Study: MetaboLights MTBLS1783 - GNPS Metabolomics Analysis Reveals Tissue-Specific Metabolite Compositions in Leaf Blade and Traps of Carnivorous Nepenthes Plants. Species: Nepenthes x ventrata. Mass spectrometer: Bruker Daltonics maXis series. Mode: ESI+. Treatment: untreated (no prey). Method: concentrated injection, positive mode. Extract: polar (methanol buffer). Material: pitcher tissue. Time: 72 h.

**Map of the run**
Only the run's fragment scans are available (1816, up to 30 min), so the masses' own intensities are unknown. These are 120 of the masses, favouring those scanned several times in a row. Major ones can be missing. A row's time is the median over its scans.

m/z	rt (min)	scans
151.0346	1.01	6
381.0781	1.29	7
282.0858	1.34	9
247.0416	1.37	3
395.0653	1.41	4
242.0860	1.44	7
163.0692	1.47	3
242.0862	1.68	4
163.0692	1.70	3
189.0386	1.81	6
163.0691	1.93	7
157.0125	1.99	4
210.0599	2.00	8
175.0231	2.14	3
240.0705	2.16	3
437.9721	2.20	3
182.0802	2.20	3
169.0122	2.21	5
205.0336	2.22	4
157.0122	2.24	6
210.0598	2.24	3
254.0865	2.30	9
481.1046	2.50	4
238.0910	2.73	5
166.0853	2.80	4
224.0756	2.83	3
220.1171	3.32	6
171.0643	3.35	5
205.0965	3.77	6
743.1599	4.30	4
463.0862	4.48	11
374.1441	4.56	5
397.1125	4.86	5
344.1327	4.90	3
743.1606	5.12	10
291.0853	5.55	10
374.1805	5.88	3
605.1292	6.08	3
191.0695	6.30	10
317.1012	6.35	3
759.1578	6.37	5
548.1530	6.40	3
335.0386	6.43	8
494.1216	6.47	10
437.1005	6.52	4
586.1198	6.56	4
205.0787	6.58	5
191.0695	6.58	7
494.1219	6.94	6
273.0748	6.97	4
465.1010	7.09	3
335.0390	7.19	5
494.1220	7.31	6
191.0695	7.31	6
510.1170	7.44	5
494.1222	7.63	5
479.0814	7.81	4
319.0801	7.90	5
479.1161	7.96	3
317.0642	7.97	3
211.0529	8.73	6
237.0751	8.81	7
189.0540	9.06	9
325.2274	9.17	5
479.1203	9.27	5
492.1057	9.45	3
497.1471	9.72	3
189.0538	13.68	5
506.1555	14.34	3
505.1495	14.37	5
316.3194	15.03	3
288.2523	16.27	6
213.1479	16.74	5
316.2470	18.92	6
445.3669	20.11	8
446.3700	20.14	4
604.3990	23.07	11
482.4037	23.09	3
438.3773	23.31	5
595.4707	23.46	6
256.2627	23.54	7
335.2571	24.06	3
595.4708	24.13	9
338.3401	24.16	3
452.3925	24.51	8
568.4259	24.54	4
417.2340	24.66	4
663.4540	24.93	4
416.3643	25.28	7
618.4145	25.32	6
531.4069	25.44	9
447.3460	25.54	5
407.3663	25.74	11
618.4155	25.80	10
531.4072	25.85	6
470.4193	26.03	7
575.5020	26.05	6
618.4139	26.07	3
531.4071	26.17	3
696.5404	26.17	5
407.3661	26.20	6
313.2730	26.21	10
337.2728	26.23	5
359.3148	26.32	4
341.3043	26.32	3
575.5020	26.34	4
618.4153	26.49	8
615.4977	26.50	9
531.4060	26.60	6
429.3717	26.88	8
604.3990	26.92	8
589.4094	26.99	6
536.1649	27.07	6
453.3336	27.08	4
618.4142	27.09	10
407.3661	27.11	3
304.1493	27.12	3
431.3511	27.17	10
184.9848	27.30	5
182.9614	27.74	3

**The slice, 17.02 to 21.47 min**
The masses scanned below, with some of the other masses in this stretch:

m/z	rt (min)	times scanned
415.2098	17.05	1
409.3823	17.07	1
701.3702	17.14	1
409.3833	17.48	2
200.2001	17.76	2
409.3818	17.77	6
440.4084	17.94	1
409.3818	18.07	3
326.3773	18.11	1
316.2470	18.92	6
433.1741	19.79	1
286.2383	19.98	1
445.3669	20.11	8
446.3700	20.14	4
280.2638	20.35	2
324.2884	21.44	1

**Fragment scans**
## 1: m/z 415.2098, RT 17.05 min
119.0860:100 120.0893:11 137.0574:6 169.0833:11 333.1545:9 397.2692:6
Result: Tentative composition C24H31O6+.
Structure candidates for C24H30O6 [M+H]+, most likely first:
Dimethyldibenzylidene sorbitol, Cc1ccc(C2OC3COC(c4ccc(C)c(C)c4)OC3C(C(O)CO)O2)cc1C, p=13%
not listed, p=87%
Assigned peaks:
119.0860 = C9H11+

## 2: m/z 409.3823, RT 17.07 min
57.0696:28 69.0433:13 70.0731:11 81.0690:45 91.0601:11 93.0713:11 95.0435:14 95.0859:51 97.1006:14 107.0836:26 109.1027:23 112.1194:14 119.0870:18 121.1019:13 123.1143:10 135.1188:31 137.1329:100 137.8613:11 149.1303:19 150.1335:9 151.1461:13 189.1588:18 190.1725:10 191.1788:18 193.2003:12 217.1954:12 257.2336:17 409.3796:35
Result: Composition C30H49+; not identified further.
Assigned peaks:
409.3796 = C30H49+ (precursor)
217.1954 = C16H25+
191.1788 = C14H23+
137.1329 = C10H17+
121.1019 = C9H13+
97.1006 = C7H13+
95.0859 = C7H11+
81.0690 = C6H9+
57.0696 = C4H9+

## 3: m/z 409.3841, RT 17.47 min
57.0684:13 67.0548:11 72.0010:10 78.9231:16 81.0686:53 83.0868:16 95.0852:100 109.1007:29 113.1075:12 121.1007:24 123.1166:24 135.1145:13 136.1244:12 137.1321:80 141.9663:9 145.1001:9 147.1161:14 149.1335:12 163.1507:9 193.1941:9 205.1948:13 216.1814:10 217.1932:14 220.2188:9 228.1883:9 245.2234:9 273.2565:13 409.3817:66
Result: Composition C30H49+; not identified further.
Assigned peaks:
409.3817 = C30H49+ (precursor)
273.2565 = C20H33+
205.1948 = C15H25+
193.1941 = C14H25+
147.1161 = C11H15+
145.1001 = C11H13+
137.1321 = C10H17+
123.1166 = C9H15+
121.1007 = C9H13+
109.1007 = C8H13+
95.0852 = C7H11+
67.0548 = C5H7+

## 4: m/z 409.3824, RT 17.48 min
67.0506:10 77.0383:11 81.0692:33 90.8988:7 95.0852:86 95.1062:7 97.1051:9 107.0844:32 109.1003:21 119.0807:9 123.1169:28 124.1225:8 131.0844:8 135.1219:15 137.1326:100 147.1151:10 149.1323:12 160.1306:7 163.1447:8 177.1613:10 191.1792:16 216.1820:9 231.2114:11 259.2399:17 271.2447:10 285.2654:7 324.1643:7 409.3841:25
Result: Composition C30H49+; not identified further.
Assigned peaks:
409.3841 = C30H49+ (precursor)
231.2114 = C17H27+
191.1792 = C14H23+
149.1323 = C11H17+
137.1326 = C10H17+
131.0844 = C10H11+
123.1169 = C9H15+
109.1003 = C8H13+
107.0844 = C8H11+
95.0852 = C7H11+
81.0692 = C6H9+
77.0383 = C6H5+

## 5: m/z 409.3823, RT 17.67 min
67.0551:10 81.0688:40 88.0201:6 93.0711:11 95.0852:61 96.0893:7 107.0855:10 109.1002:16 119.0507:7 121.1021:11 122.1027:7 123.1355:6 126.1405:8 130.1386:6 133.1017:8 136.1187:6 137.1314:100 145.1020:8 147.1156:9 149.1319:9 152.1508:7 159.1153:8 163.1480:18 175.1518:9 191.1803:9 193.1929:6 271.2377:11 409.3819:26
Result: Composition C30H49+; not identified further.
Structure candidates for C30H48 [M+H]+, most likely first:
C=C(C)C1CCC2(C)CCC3(C)C(CCC4C5(C)CCC(=C(C)C)C5CCC43C)C12, p=14%
not listed, p=86%
Assigned peaks:
409.3819 = C30H49+ (precursor)
163.1480 = C12H19+
149.1319 = C11H17+
147.1156 = C11H15+
137.1314 = C10H17+
133.1017 = C10H13+
109.1002 = C8H13+
107.0855 = C8H11+
95.0852 = C7H11+
81.0688 = C6H9+
67.0551 = C5H7+

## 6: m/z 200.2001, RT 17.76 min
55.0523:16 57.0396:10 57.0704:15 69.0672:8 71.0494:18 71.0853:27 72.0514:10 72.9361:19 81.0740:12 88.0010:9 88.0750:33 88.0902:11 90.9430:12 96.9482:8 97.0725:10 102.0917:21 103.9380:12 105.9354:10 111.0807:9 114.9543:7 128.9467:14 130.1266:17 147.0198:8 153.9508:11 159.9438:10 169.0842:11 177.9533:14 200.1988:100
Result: Formula candidates: C12H26NO+ 0.28. Low-mass fragments fit 102.0917 C5H12NO+, 88.0750 C4H10NO+, 71.0853 C5H11+, 71.0494 C4H7O+, 57.0704 C4H9+.

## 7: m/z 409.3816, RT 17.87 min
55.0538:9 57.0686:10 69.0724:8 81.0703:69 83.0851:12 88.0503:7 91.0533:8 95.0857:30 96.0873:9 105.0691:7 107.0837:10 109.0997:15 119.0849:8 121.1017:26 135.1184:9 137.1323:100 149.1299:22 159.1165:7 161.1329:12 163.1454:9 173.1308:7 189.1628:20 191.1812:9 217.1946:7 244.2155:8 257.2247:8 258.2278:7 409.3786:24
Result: Composition C30H49+; not identified further.
Assigned peaks:
409.3786 = C30H49+ (precursor)
257.2247 = C19H29+
217.1946 = C16H25+
189.1628 = C14H21+
161.1329 = C12H17+
159.1165 = C12H15+
137.1323 = C10H17+
121.1017 = C9H13+
119.0849 = C9H11+
105.0691 = C8H9+
95.0857 = C7H11+
91.0533 = C7H7+
83.0851 = C6H11+
81.0703 = C6H9+
55.0538 = C4H7+

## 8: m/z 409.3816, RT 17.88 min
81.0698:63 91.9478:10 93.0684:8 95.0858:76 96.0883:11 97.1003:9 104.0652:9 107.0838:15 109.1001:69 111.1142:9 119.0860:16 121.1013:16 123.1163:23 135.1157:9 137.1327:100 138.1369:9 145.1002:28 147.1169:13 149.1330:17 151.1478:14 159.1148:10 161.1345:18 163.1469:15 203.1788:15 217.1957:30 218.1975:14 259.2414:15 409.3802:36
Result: Composition C30H49+; not identified further.
Assigned peaks:
409.3802 = C30H49+ (precursor)
259.2414 = C19H31+
217.1957 = C16H25+
203.1788 = C15H23+
151.1478 = C11H19+
149.1330 = C11H17+
147.1169 = C11H15+
145.1002 = C11H13+
137.1327 = C10H17+
135.1157 = C10H15+
123.1163 = C9H15+
121.1013 = C9H13+
119.0860 = C9H11+
109.1001 = C8H13+
97.1003 = C7H13+
95.0858 = C7H11+
81.0698 = C6H9+

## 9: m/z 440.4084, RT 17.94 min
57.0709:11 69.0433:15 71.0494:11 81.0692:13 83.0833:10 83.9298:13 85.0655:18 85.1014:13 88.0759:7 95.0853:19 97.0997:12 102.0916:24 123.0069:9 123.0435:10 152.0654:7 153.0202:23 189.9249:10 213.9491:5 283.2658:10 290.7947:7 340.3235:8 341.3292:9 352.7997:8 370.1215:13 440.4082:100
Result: Tentative composition C27H54NO3+.

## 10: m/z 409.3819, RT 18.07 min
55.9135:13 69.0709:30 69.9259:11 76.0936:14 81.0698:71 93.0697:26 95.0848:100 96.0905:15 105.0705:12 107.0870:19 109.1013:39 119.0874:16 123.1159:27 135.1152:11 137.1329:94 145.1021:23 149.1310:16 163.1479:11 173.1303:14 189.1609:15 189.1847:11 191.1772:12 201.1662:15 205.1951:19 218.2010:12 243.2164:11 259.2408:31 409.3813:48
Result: Composition C30H49+; not identified further.
Assigned peaks:
409.3813 = C30H49+ (precursor)
259.2408 = C19H31+
205.1951 = C15H25+
163.1479 = C12H19+
137.1329 = C10H17+
123.1159 = C9H15+
109.1013 = C8H13+
105.0705 = C8H9+
95.0848 = C7H11+
93.0697 = C7H9+
81.0698 = C6H9+

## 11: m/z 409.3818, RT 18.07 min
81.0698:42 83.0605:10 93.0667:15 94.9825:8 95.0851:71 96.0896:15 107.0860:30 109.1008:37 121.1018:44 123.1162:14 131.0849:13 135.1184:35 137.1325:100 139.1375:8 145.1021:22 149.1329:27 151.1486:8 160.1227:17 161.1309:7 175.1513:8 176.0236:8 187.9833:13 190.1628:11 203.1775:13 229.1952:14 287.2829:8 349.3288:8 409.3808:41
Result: Composition C30H49+; not identified further.
Assigned peaks:
409.3808 = C30H49+ (precursor)
229.1952 = C17H25+
151.1486 = C11H19+
149.1329 = C11H17+
137.1325 = C10H17+
131.0849 = C10H11+
123.1162 = C9H15+
121.1018 = C9H13+
109.1008 = C8H13+
107.0860 = C8H11+
95.0851 = C7H11+
81.0698 = C6H9+

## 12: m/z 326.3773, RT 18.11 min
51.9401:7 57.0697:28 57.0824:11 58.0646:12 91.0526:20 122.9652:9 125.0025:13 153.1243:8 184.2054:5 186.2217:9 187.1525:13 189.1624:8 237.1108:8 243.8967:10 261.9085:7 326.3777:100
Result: Composition C22H48N+; not identified further.

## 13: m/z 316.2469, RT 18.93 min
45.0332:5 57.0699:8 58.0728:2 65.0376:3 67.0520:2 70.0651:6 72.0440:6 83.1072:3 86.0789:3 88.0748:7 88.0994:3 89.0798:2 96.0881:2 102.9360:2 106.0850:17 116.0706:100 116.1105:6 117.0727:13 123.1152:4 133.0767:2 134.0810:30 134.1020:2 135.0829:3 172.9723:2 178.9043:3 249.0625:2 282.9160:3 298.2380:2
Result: Composition C17H34NO4+; not identified further. Likely class: Fatty Acyls.
Assigned peaks:
134.0810 = C5H12NO3+
116.0706 = C5H10NO2+
88.0748 = C4H10NO+
72.0440 = C3H6NO+
70.0651 = C4H8N+
57.0699 = C4H9+
45.0332 = C2H5O+

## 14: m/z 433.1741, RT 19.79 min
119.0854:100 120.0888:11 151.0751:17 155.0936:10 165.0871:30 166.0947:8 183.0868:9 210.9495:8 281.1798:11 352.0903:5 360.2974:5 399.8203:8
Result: Tentative composition C25H25N2O5+.
Assigned peaks:
165.0871 = C5H13N2O4+
151.0751 = C9H11O2+
119.0854 = C9H11+

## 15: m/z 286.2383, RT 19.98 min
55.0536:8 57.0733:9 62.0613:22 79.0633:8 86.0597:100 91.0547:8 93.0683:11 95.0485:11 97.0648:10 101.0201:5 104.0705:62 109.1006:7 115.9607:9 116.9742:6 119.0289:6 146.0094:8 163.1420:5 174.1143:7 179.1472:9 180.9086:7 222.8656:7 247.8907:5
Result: Ion C16H32NO3+, likely [M+H]+ of C16H31NO3; structure open. This scan alone may not settle the call.
Structure candidates for C16H31NO3 [M+H]+, most likely first:
GABA-C12:0, CCCCCCCCCCCC(=O)NCCCC(=O)O, p=11%
not listed, p=89%
Assigned peaks:
109.1006 = C8H13+
104.0705 = C4H10NO2+
97.0648 = C6H9O+
95.0485 = C6H7O+
91.0547 = C7H7+
86.0597 = C4H8NO+
55.0536 = C4H7+

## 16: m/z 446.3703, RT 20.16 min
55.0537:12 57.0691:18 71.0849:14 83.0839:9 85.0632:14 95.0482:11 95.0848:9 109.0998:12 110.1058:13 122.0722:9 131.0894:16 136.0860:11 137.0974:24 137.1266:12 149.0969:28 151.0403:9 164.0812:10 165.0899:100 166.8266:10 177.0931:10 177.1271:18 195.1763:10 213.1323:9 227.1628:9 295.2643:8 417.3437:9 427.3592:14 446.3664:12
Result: Low-mass fragments fit 136.0860 C7H10N3+, 95.0848 C7H11+, 71.0849 C5H11+, 57.0691 C4H9+, 55.0537 C4H7+.

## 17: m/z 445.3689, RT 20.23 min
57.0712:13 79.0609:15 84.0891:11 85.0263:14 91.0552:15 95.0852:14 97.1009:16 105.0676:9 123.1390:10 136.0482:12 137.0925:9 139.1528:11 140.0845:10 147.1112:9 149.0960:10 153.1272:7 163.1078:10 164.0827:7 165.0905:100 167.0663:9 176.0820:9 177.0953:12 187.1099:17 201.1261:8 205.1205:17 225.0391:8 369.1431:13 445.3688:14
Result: Composition C29H49O3+; not identified further. This scan alone may not settle the call.

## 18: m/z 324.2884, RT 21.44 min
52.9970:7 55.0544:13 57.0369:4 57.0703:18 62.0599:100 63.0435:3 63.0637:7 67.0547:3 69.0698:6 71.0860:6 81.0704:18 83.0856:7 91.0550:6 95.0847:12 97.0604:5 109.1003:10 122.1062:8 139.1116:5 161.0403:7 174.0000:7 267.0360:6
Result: Level 3: NAE 18:2 | C20H37NO2 | [M+H]+.
Assigned peaks:
139.1116 = C9H15O+
109.1003 = C8H13+
95.0847 = C7H11+
91.0550 = C7H7+
83.0856 = C6H11+
81.0704 = C6H9+
71.0860 = C5H11+
69.0698 = C5H9+
62.0599 = C2H8NO+
57.0703 = C4H9+
55.0544 = C4H7+

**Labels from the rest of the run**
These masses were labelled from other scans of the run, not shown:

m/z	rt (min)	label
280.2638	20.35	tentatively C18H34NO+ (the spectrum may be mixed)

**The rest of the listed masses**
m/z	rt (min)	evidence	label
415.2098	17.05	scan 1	tentatively C24H31O6+
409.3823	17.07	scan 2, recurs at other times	C30H49+ (perhaps background, or a peak's tail)
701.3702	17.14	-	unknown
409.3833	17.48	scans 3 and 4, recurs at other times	C30H49+ (perhaps background, or a peak's tail)
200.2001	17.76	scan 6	unknown
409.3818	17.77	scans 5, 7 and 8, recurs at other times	C30H49+ (perhaps background, or a peak's tail)
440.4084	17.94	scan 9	tentatively C27H54NO3+
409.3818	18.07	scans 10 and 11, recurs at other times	C30H49+ (perhaps background, or a peak's tail)
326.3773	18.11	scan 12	probably C22H48N+
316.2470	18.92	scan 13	C17H34NO4+
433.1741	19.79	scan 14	tentatively C25H25N2O5+
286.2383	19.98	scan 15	probably C16H31NO3 [M+H]+
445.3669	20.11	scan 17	probably C29H49O3+
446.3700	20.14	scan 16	unknown
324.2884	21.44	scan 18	NAE 18:2, C20H37NO2 [M+H]+